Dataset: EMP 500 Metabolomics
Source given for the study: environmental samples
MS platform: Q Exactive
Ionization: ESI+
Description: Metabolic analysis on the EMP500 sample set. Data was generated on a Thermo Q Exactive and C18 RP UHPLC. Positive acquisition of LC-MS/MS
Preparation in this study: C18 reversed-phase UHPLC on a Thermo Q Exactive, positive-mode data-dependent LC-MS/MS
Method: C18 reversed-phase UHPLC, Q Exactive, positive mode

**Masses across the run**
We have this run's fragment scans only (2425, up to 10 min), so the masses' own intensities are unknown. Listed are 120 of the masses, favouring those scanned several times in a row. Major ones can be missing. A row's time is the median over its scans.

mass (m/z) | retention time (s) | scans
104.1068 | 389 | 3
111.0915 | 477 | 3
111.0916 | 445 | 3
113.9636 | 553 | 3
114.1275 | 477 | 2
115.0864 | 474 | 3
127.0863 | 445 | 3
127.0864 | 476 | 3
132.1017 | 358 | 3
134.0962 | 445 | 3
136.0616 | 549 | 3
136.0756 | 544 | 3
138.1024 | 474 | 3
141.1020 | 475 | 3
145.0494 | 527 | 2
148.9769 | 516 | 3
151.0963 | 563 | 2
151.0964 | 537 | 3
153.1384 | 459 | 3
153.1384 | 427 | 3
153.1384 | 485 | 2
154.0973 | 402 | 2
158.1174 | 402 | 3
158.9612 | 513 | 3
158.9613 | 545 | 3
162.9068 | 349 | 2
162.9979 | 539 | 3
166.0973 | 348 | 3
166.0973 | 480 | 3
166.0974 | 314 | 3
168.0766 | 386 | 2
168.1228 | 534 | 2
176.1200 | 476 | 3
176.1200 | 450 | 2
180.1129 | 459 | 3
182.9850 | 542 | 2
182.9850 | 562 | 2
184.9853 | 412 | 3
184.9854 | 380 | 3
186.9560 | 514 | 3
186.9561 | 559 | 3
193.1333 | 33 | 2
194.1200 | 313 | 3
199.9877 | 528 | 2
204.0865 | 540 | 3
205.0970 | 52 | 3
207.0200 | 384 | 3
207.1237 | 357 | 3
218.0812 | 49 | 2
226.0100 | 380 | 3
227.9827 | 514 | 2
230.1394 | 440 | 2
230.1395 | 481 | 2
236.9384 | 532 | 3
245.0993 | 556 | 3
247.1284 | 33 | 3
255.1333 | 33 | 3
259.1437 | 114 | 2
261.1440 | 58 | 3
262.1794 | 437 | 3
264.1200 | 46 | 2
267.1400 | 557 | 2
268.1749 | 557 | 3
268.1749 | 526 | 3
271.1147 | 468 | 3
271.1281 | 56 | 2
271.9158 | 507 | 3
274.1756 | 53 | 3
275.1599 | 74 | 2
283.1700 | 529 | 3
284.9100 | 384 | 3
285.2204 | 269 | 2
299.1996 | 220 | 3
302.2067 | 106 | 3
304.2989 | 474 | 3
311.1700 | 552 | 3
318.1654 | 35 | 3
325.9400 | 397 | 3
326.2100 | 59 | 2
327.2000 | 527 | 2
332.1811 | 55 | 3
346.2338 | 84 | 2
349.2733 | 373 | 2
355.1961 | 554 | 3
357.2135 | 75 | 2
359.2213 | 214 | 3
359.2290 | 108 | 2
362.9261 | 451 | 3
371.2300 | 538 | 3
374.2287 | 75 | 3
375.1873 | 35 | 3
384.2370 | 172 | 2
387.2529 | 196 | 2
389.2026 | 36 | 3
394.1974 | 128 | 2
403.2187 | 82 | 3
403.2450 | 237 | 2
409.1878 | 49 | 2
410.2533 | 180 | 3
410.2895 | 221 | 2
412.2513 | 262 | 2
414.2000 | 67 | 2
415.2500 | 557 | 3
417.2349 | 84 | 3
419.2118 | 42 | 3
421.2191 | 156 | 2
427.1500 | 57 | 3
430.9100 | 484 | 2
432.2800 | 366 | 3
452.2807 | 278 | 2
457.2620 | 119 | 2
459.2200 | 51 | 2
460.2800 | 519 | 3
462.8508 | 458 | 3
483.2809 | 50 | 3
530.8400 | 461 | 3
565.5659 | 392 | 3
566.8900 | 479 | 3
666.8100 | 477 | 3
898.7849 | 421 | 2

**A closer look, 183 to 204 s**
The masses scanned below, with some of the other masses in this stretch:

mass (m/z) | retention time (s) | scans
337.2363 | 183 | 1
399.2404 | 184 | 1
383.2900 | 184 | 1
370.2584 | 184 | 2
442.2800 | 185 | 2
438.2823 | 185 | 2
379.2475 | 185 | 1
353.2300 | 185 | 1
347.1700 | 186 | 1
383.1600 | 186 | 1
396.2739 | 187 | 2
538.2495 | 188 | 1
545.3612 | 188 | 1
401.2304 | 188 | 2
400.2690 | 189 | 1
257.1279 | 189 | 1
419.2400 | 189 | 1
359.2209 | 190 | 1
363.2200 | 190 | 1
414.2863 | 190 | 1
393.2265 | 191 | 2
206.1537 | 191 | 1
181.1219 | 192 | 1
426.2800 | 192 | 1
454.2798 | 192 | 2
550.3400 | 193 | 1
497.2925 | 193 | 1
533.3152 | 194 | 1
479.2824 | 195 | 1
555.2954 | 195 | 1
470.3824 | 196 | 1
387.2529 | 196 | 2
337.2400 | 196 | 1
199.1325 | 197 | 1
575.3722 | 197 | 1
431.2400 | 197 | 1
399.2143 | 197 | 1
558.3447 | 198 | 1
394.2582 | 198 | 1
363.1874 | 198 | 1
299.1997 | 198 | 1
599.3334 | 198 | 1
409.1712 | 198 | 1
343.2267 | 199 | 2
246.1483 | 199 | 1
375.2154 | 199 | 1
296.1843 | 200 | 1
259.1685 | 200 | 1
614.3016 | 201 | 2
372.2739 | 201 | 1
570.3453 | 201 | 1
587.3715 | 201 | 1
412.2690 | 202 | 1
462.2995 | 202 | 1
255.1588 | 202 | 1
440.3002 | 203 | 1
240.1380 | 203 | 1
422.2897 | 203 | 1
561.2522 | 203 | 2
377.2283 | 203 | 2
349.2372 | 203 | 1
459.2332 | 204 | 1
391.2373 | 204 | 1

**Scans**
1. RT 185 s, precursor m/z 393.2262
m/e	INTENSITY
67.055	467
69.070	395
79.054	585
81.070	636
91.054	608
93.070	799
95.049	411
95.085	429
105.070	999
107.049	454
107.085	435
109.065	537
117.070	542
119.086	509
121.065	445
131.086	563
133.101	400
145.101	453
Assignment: Formula candidates: C22H33O6+, score 0.88. Assuming C22H33O6+: fragments: 145.101 C11H13+, 133.101 C10H13+, 131.086 C10H11+, 121.065 C8H9O+, 119.086 C9H11+, 117.070 C9H9+, 109.065 C7H9O+, 107.085 C8H11+, 107.049 C7H7O+, 105.070 C8H9+, 95.085 C7H11+, 95.049 C6H7O+, 93.070 C7H9+, 91.054 C7H7+, 81.070 C6H9+, 79.054 C6H7+, 69.070 C5H9+, 67.055 C5H7+. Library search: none.

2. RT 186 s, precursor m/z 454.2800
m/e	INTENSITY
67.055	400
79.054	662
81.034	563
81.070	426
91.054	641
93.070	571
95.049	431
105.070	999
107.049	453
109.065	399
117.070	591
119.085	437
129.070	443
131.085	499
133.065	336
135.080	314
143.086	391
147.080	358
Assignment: Composition C24H40NO7+; not identified further.
Peaks: 147.080: C10H11O+ | 143.086: C11H11+ | 135.080: C9H11O+ | 133.065: C9H9O+ | 131.085: C10H11+ | 129.070: C10H9+ | 119.085: C9H11+ | 117.070: C9H9+ | 109.065: C7H9O+ | 107.049: C7H7O+ | 105.070: C8H9+ | 95.049: C6H7O+ | 93.070: C7H9+ | 91.054: C7H7+ | 81.070: C6H9+ | 81.034: C5H5O+ | 79.054: C6H7+ | 67.055: C5H7+

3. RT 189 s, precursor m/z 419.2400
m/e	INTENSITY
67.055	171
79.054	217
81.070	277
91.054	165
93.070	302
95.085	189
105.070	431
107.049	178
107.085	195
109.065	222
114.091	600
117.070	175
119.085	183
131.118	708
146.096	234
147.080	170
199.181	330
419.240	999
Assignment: Tentative composition C24H35O6+. A better scan would help confirm this.
Ranked candidates for C24H34O6 [M+H]+: 0.27 CC(C)C1=CC23CCC4C(C)(C(=O)O)CCCC4(C)C2CC1C(C(=O)O)C3C(=O)O | 0.73 something else
Peaks: 419.240: precursor | 147.080: C10H11O+ | 119.085: C9H11+ | 117.070: C9H9+ | 109.065: C7H9O+ | 107.085: C8H11+ | 107.049: C7H7O+ | 105.070: C8H9+ | 95.085: C7H11+ | 93.070: C7H9+ | 91.054: C7H7+ | 81.070: C6H9+ | 79.054: C6H7+ | 67.055: C5H7+

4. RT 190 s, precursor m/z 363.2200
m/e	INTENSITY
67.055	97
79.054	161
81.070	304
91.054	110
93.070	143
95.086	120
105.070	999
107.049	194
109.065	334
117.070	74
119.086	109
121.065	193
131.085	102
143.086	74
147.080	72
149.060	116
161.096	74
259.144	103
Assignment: Fragments with one fitting formula: 143.086 C11H11+, 131.085 C10H11+, 121.065 C8H9O+, 119.086 C9H11+, 117.070 C9H9+, 109.065 C7H9O+, 107.049 C7H7O+, 105.070 C8H9+, 95.086 C7H11+, 93.070 C7H9+, 91.054 C7H7+, 81.070 C6H9+, 79.054 C6H7+, 67.055 C5H7+. Formula candidates: C18H35O5S+, score 0.17. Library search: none.

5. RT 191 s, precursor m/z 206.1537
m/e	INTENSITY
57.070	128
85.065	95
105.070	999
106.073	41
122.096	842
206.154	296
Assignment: Likely formula C13H19NO ([M+H]+, ion C13H20NO+).
Ranked candidates for C13H19NO [M+H]+: 0.19 N-(2-phenylethyl)pentanamide, CCCCC(=O)NCCc1ccccc1 | 0.19 3-methyl-n-(2-phenylethyl)butanamide, CC(C)CC(=O)NCCc1ccccc1 | 0.03 2-Methylbutyric acid 2-phenylethylamide, CCC(C)C(=O)NCCc1ccccc1 | 0.59 something else
Peaks: 206.154: precursor | 122.096: C8H12N+ loss of C5H8O | 105.070: C8H9+ | 85.065: C5H9O+ | 57.070: C4H9+

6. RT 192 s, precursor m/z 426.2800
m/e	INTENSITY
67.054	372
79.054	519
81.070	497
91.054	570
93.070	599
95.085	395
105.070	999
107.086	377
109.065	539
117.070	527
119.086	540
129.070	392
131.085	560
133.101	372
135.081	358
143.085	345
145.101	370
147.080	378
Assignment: Fragments with one fitting formula: 145.101 C11H13+, 143.085 C11H11+, 135.081 C9H11O+, 133.101 C10H13+, 131.085 C10H11+, 129.070 C10H9+, 119.086 C9H11+, 117.070 C9H9+, 109.065 C7H9O+, 107.086 C8H11+, 105.070 C8H9+, 95.085 C7H11+, 93.070 C7H9+, 91.054 C7H7+, 81.070 C6H9+, 79.054 C6H7+, 67.054 C5H7+. Formula candidates: C30H36NO+, score 0.11. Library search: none.

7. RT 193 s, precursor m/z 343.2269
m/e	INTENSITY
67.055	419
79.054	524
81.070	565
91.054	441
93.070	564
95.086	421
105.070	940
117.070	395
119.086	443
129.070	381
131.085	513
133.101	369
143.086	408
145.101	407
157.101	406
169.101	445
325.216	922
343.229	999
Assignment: Composition C22H31O3+; not identified further.
Peaks: 343.229: precursor | 325.216: C22H29O2+ loss of H2O | 169.101: C13H13+ | 157.101: C12H13+ | 145.101: C11H13+ | 143.086: C11H11+ | 133.101: C10H13+ | 131.085: C10H11+ | 129.070: C10H9+ | 119.086: C9H11+ | 117.070: C9H9+ | 105.070: C8H9+ | 95.086: C7H11+ | 93.070: C7H9+ | 91.054: C7H7+ | 81.070: C6H9+ | 79.054: C6H7+ | 67.055: C5H7+

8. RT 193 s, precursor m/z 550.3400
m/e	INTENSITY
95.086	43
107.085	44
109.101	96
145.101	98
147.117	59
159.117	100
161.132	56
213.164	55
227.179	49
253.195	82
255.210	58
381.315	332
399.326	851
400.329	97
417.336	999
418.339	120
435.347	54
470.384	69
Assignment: Composition C27H52NO8S+; not identified further.

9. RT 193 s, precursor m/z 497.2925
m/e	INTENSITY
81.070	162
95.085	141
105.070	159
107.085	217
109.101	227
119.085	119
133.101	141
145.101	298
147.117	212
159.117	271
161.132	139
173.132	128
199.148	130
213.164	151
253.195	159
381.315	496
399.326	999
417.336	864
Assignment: Level 2: CARP toxin | C27H48O8S | [M+H-2H2O]+ | CC(CCCC(CO)COS(=O)(=O)O)C1CCC2C3C(O)CC4CC(O)CCC4(C)C3CC(O)C12C.
Peaks: 417.336: C27H45O3+ loss of SO3 | 399.326: C27H43O2+ loss of H2O4S | 253.195: C19H25+ | 213.164: C16H21+ | 199.148: C15H19+ | 173.132: C13H17+ | 161.132: C12H17+ | 159.117: C12H15+ | 147.117: C11H15+ | 145.101: C11H13+ | 133.101: C10H13+ | 119.085: C9H11+ | 109.101: C8H13+ | 107.085: C8H11+ | 105.070: C8H9+ | 95.085: C7H11+

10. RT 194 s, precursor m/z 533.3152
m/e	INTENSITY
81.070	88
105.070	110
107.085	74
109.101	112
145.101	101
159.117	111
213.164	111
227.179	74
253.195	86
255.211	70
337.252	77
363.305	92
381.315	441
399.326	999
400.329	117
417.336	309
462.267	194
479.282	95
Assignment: Comes out with scan 9, and the two masses fit one molecule, C27H48O8S, as [M+H-2H2O]+ there and [M+H]+ here. That would make the ion C27H49O8S+.

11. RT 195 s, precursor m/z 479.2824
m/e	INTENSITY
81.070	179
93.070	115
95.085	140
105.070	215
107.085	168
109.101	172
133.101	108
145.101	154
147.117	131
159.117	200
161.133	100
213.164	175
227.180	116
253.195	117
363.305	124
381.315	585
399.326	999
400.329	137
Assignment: Likely formula C27H46O7S ([M+H-2H2O]+, ion C27H43O5S+).
Peaks: 399.326: C27H43O2+ loss of SO3 | 381.315: C27H41O+ loss of H2O4S | 253.195: C19H25+ | 227.180: C17H23+ | 213.164: C16H21+ | 161.133: C12H17+ | 159.117: C12H15+ | 147.117: C11H15+ | 145.101: C11H13+ | 133.101: C10H13+ | 109.101: C8H13+ | 107.085: C8H11+ | 105.070: C8H9+ | 95.085: C7H11+ | 93.070: C7H9+ | 81.070: C6H9+

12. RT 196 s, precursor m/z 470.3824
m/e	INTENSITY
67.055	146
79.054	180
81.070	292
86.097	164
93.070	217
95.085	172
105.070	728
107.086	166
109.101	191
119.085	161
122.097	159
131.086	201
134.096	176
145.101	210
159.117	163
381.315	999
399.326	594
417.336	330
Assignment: Tentative composition C27H52NO5+. A better scan would help confirm this.
Peaks: 417.336: C27H45O3+ loss of 2 H2O + NH3 | 399.326: C27H43O2+ | 381.315: C27H41O+ | 159.117: C12H15+ | 145.101: C11H13+ | 131.086: C10H11+ | 119.085: C9H11+ | 109.101: C8H13+ | 107.086: C8H11+ | 105.070: C8H9+ | 95.085: C7H11+ | 93.070: C7H9+ | 81.070: C6H9+ | 79.054: C6H7+ | 67.055: C5H7+

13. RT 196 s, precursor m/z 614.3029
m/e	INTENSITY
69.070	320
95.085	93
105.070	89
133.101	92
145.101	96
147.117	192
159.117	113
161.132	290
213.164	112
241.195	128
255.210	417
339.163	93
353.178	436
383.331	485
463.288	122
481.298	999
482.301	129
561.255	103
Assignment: Likely formula C27H48O10S2 ([M+NH4]+, ion C27H52NO10S2+).

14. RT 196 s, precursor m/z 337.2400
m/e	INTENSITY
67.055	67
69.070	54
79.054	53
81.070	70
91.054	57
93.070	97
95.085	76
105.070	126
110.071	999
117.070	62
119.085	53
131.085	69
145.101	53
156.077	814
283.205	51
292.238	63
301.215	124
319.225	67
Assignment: Fragments with one fitting formula: 145.101 C11H13+, 131.085 C10H11+, 119.085 C9H11+, 117.070 C9H9+, 110.071 C5H8N3+, 105.070 C8H9+, 95.085 C7H11+, 93.070 C7H9+, 91.054 C7H7+, 81.070 C6H9+, 79.054 C6H7+, 69.070 C5H9+, 67.055 C5H7+. Formula: undetermined. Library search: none.

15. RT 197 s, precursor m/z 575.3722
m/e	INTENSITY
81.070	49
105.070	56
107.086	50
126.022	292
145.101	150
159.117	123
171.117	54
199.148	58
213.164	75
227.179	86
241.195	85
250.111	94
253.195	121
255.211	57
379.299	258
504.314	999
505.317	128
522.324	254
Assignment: [M+NH4]+ of C29H51NO7S; a weak lead is CC(CCCC(C)C1CCC2C3C(O)CC4CC(O)CCC4(C)C3CC(O)C12C)C(=O)NCCS(=O)(=O)O or something close to it.
Ranked candidates for C29H51NO7S [M+NH4]+: 0.27 CC(CCCC(C)C1CCC2C3C(O)CC4CC(O)CCC4(C)C3CC(O)C12C)C(=O)NCCS(=O)(=O)O | 0.03 CC(CCCC(C)C1CCC2C3C(O)CC4CC(O)CC(O)C4(C)C3CCC12C)C(=O)NCCS(=O)(=O)O | 0.70 something else
Peaks: 522.324: C29H48NO5S+ loss of 2 H2O + NH3 | 504.314: C29H46NO4S+ | 255.211: C19H27+ | 253.195: C19H25+ | 250.111: C10H20NO4S+ | 241.195: C18H25+ | 227.179: C17H23+ | 213.164: C16H21+ | 199.148: C15H19+ | 171.117: C13H15+ | 159.117: C12H15+ | 145.101: C11H13+ | 126.022: C2H8NO3S+ | 107.086: C8H11+ | 105.070: C8H9+ | 81.070: C6H9+

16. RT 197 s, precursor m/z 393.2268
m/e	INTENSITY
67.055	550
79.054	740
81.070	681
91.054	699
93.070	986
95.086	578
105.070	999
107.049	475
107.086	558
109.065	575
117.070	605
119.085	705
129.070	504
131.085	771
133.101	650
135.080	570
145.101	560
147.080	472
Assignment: Likely formula C22H32O6 ([M+H]+, ion C22H33O6+).
Peaks: 147.080: C10H11O+ | 145.101: C11H13+ | 135.080: C9H11O+ | 133.101: C10H13+ | 131.085: C10H11+ | 129.070: C10H9+ | 119.085: C9H11+ | 117.070: C9H9+ | 109.065: C7H9O+ | 107.086: C8H11+ | 107.049: C7H7O+ | 105.070: C8H9+ | 95.086: C7H11+ | 93.070: C7H9+ | 91.054: C7H7+ | 81.070: C6H9+ | 79.054: C6H7+ | 67.055: C5H7+

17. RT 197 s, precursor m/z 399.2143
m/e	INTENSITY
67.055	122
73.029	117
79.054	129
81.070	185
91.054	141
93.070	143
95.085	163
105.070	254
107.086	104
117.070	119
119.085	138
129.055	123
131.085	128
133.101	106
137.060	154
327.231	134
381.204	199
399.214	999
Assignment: Tentative composition C22H32NaO5+. This ion alone may not settle the call.
Peaks: 399.214: precursor | 381.204: C22H30NaO4+ loss of H2O | 137.060: C8H9O2+ | 133.101: C10H13+ | 131.085: C10H11+ | 129.055: C6H9O3+ | 119.085: C9H11+ | 117.070: C9H9+ | 107.086: C8H11+ | 105.070: C8H9+ | 95.085: C7H11+ | 93.070: C7H9+ | 91.054: C7H7+ | 81.070: C6H9+ | 79.054: C6H7+ | 73.029: C3H5O2+ | 67.055: C5H7+

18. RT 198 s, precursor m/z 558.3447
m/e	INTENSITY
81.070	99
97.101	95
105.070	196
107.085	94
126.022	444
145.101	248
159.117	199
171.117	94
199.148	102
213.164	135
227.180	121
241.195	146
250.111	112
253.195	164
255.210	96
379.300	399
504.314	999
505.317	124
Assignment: Elutes with scan 15, and together they fit one molecule, C29H51NO7S, as [M+NH4]+ there and [M+H]+ here. The ion is then C29H52NO7S+.
Peaks: 504.314: C29H46NO4S+ loss of 3 H2O | 379.300: C27H39O+ | 253.195: C19H25+ | 250.111: C10H20NO4S+ | 227.180: C17H23+ | 213.164: C16H21+ | 199.148: C15H19+ | 171.117: C13H15+ | 159.117: C12H15+ | 145.101: C11H13+ | 126.022: C2H8NO3S+ | 107.085: C8H11+ | 105.070: C8H9+ | 81.070: C6H9+

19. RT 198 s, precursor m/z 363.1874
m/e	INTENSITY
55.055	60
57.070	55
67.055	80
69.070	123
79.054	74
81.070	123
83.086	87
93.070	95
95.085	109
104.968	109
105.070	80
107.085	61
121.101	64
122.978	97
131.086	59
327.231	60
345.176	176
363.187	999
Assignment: Neutral losses: H2O to 345.176. Fragments with one fitting formula: 131.086 C10H11+, 121.101 C9H13+, 107.085 C8H11+, 105.070 C8H9+, 95.085 C7H11+, 93.070 C7H9+, 83.086 C6H11+, 81.070 C6H9+, 79.054 C6H7+, 69.070 C5H9+, 67.055 C5H7+, 57.070 C4H9+, 55.055 C4H7+. Formula candidates: C14H27N4O7+, score 0.19. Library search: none.

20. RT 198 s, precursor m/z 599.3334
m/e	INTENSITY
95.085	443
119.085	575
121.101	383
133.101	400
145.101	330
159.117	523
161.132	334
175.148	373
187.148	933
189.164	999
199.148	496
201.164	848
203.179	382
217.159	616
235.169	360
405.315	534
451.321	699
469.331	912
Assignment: Fragments with one fitting formula: 161.132 C12H17+, 159.117 C12H15+, 145.101 C11H13+, 133.101 C10H13+, 121.101 C9H13+, 119.085 C9H11+, 95.085 C7H11+. Formula candidates: C31H52O9P+, score 0.31; C36H48NaO6+, score 0.08. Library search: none.

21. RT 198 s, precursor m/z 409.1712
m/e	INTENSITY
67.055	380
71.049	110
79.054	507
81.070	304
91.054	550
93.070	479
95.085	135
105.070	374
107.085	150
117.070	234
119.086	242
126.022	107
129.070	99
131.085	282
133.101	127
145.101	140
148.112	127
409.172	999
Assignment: Fragments with one fitting formula: 148.112 C10H14N+, 145.101 C11H13+, 133.101 C10H13+, 131.085 C10H11+, 129.070 C10H9+, 119.086 C9H11+, 117.070 C9H9+, 107.085 C8H11+, 105.070 C8H9+, 95.085 C7H11+, 93.070 C7H9+, 91.054 C7H7+, 81.070 C6H9+, 79.054 C6H7+, 71.049 C4H7O+, 67.055 C5H7+. Formula candidates: C18H25N4O7+, score 0.41. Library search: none.

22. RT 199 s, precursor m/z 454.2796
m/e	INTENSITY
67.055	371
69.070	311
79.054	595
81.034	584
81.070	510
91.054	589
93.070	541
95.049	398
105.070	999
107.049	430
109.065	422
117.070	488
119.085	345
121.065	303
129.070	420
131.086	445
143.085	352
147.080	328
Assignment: Likely formula C24H36O7 ([M+NH4]+, ion C24H40NO7+).
Peaks: 147.080: C10H11O+ | 143.085: C11H11+ | 131.086: C10H11+ | 129.070: C10H9+ | 121.065: C8H9O+ | 119.085: C9H11+ | 117.070: C9H9+ | 109.065: C7H9O+ | 107.049: C7H7O+ | 105.070: C8H9+ | 95.049: C6H7O+ | 93.070: C7H9+ | 91.054: C7H7+ | 81.070: C6H9+ | 81.034: C5H5O+ | 79.054: C6H7+ | 69.070: C5H9+ | 67.055: C5H7+

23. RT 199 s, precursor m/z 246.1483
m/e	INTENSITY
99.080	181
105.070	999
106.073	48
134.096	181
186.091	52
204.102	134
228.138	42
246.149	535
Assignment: Composition C15H20NO2+; not identified further.
Peaks: 246.149: precursor | 228.138: C15H18NO+ loss of H2O | 204.102: C12H14NO2+ loss of C3H6 | 186.091: C12H12NO+ loss of C3H8O | 134.096: C9H12N+ | 105.070: C8H9+ | 99.080: C6H11O+

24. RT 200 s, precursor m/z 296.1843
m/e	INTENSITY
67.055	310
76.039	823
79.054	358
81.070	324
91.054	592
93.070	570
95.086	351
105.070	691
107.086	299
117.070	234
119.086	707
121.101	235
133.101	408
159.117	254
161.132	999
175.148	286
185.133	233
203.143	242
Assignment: A weak lead: FA 14:3;O amide of glycine, C16H25NO4, [M+H]+.
Peaks: 203.143: C14H19O+ loss of C2H7NO3 | 185.133: C14H17+ | 175.148: C13H19+ | 161.132: C12H17+ | 159.117: C12H15+ | 133.101: C10H13+ | 121.101: C9H13+ | 119.086: C9H11+ | 117.070: C9H9+ | 107.086: C8H11+ | 105.070: C8H9+ | 95.086: C7H11+ | 93.070: C7H9+ | 91.054: C7H7+ | 81.070: C6H9+ | 79.054: C6H7+ | 76.039: C2H6NO2+ | 67.055: C5H7+

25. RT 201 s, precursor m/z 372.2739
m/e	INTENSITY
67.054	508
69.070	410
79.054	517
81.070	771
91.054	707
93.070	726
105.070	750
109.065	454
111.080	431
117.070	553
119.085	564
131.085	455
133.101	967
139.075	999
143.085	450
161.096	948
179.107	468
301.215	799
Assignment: Likely formula C20H34O5 ([M+NH4]+, ion C20H38NO5+).
Peaks: 301.215: C20H29O2+ | 179.107: C11H15O2+ | 161.096: C11H13O+ | 143.085: C11H11+ | 139.075: C8H11O2+ | 133.101: C10H13+ | 131.085: C10H11+ | 119.085: C9H11+ | 117.070: C9H9+ | 111.080: C7H11O+ | 109.065: C7H9O+ | 105.070: C8H9+ | 93.070: C7H9+ | 91.054: C7H7+ | 81.070: C6H9+ | 79.054: C6H7+ | 69.070: C5H9+ | 67.054: C5H7+

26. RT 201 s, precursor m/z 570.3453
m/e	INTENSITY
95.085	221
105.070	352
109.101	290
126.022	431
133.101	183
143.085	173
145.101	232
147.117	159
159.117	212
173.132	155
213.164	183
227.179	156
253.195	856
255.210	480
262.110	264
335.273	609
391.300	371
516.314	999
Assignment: Likely formula C30H51NO7S ([M+H]+, ion C30H52NO7S+).
Peaks: 516.314: C30H46NO4S+ loss of 3 H2O | 391.300: C28H39O+ | 262.110: C11H20NO4S+ | 255.210: C19H27+ | 253.195: C19H25+ | 227.179: C17H23+ | 213.164: C16H21+ | 173.132: C13H17+ | 159.117: C12H15+ | 147.117: C11H15+ | 145.101: C11H13+ | 143.085: C11H11+ | 133.101: C10H13+ | 126.022: C2H8NO3S+ | 109.101: C8H13+ | 105.070: C8H9+ | 95.085: C7H11+

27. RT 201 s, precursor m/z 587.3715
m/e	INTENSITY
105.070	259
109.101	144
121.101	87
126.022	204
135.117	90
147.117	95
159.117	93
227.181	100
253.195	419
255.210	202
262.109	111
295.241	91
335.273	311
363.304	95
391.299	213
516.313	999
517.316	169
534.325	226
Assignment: Appears at about the same time as scan 26, and the two masses fit one molecule, C30H51NO7S, as [M+H]+ there and [M+NH4]+ here. So this ion is probably C30H55N2O7S+.
Peaks: 534.325: C30H48NO5S+ loss of 2 H2O + NH3 | 516.313: C30H46NO4S+ | 335.273: C17H39N2O2S+ | 295.241: C22H31+ | 262.109: C17H14N2O+• | 255.210: C19H27+ | 253.195: C19H25+ | 159.117: C12H15+ | 147.117: C11H15+ | 135.117: C10H15+ | 126.022: C2H8NO3S+ | 121.101: C9H13+ | 109.101: C8H13+ | 105.070: C8H9+

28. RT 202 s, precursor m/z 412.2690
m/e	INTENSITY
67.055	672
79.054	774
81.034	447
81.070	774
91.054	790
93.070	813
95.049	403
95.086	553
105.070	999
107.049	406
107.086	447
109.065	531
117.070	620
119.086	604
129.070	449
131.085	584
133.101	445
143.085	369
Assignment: Likely formula C22H34O6 ([M+NH4]+, ion C22H38NO6+).
Peaks: 143.085: C11H11+ | 133.101: C10H13+ | 131.085: C10H11+ | 129.070: C10H9+ | 119.086: C9H11+ | 117.070: C9H9+ | 109.065: C7H9O+ | 107.086: C8H11+ | 107.049: C7H7O+ | 105.070: C8H9+ | 95.086: C7H11+ | 95.049: C6H7O+ | 93.070: C7H9+ | 91.054: C7H7+ | 81.070: C6H9+ | 81.034: C5H5O+ | 79.054: C6H7+ | 67.055: C5H7+

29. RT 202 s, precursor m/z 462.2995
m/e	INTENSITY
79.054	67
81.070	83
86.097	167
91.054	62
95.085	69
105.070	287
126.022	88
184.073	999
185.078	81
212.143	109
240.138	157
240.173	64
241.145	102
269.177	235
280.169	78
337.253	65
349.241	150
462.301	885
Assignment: Fragments with one fitting formula: 105.070 C8H9+, 95.085 C7H11+, 91.054 C7H7+, 86.097 C5H12N+, 81.070 C6H9+, 79.054 C6H7+. Formula: undetermined. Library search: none.

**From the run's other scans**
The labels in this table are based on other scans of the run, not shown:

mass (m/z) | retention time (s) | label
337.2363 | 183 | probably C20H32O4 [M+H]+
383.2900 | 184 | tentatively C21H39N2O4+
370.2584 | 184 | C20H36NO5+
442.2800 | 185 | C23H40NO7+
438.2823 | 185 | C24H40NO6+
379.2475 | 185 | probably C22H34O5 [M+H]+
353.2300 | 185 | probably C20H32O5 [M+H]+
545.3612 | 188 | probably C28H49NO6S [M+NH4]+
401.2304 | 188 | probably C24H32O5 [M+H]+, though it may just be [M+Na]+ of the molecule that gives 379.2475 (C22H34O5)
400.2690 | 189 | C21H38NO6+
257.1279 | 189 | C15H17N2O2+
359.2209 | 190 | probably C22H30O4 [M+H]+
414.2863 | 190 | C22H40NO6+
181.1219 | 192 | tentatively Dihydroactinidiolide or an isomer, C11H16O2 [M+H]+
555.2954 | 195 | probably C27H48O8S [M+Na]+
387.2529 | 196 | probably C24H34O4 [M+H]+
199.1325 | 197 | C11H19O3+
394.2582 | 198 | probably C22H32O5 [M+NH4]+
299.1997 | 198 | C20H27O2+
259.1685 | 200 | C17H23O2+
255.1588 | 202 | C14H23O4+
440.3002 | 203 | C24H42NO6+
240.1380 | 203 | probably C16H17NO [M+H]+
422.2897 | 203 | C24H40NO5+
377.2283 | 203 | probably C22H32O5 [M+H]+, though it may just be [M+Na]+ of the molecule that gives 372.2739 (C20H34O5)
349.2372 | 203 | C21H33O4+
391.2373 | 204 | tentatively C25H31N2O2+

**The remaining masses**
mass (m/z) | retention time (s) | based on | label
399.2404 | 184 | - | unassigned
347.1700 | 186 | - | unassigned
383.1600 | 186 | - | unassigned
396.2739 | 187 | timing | probably [M+NH4]+ of the molecule that gives 379.2475 (C22H34O5)
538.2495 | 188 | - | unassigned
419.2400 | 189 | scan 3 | tentatively C24H35O6+
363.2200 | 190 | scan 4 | unassigned
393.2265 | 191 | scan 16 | probably C22H32O6 [M+H]+
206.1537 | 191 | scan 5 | probably C13H19NO [M+H]+
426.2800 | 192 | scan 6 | unassigned
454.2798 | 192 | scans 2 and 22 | probably C24H36O7 [M+NH4]+
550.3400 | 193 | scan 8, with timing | probably [M+NH4]+ of the molecule that gives 497.2925 (putatively CARP toxin)
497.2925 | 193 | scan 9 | putatively CARP toxin, C27H48O8S [M+H-2H2O]+
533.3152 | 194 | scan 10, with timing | probably [M+H]+ of the molecule that gives 497.2925 (putatively CARP toxin)
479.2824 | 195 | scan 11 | probably C27H46O7S [M+H-2H2O]+
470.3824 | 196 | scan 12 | tentatively C27H52NO5+
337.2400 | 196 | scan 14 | unassigned
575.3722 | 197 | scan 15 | tentatively CC(CCCC(C)C1CCC2C3C(O)CC4CC(O)CCC4(C)C3CC(O)C12C)C(=O)NCCS(=O)(=O)O or an isomer, C29H51NO7S [M+NH4]+
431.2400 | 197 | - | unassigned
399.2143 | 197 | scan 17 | tentatively C22H32NaO5+
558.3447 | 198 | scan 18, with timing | probably [M+H]+ of the molecule that gives 575.3722 (C29H51NO7S)
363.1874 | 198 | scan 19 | unassigned
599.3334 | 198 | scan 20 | unassigned
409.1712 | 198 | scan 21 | unassigned
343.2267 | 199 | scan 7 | C22H31O3+
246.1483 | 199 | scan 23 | C15H20NO2+
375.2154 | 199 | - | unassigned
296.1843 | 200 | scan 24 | tentatively FA 14:3;O amide of glycine, C16H25NO4 [M+H]+
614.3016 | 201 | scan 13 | probably C27H48O10S2 [M+NH4]+
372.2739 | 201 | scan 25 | probably C20H34O5 [M+NH4]+
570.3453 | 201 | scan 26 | probably C30H51NO7S [M+H]+
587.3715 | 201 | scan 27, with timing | probably [M+NH4]+ of the molecule that gives 570.3453 (C30H51NO7S)
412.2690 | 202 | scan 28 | probably C22H34O6 [M+NH4]+
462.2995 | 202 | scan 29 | unassigned
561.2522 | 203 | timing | probably [M+H-2H2O]+ of the molecule that gives 614.3016 (C27H48O10S2)
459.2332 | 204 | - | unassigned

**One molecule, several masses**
- At 185 s, 2 masses probably come from one molecule, C22H34O5: 379.2475 [M+H]+ and 396.2739 [M+NH4]+.
- At 193 s, 3 masses probably come from one molecule, putatively CARP toxin (C27H48O8S): 497.2925 [M+H-2H2O]+, 533.3152 [M+H]+ and 550.3400 [M+NH4]+.
- At 197 s, 2 masses probably come from one molecule, tentatively CC(CCCC(C)C1CCC2C3C(O)CC4CC(O)CCC4(C)C3CC(O)C12C)C(=O)NCCS(=O)(=O)O or an isomer (C29H51NO7S): 575.3722 [M+NH4]+ and 558.3447 [M+H]+.
- At 201 s, 2 masses probably come from one molecule, C27H48O10S2: 614.3016 [M+NH4]+ and 561.2522 [M+H-2H2O]+.
- At 201 s, 2 masses probably come from one molecule, C30H51NO7S: 570.3453 [M+H]+ and 587.3715 [M+NH4]+.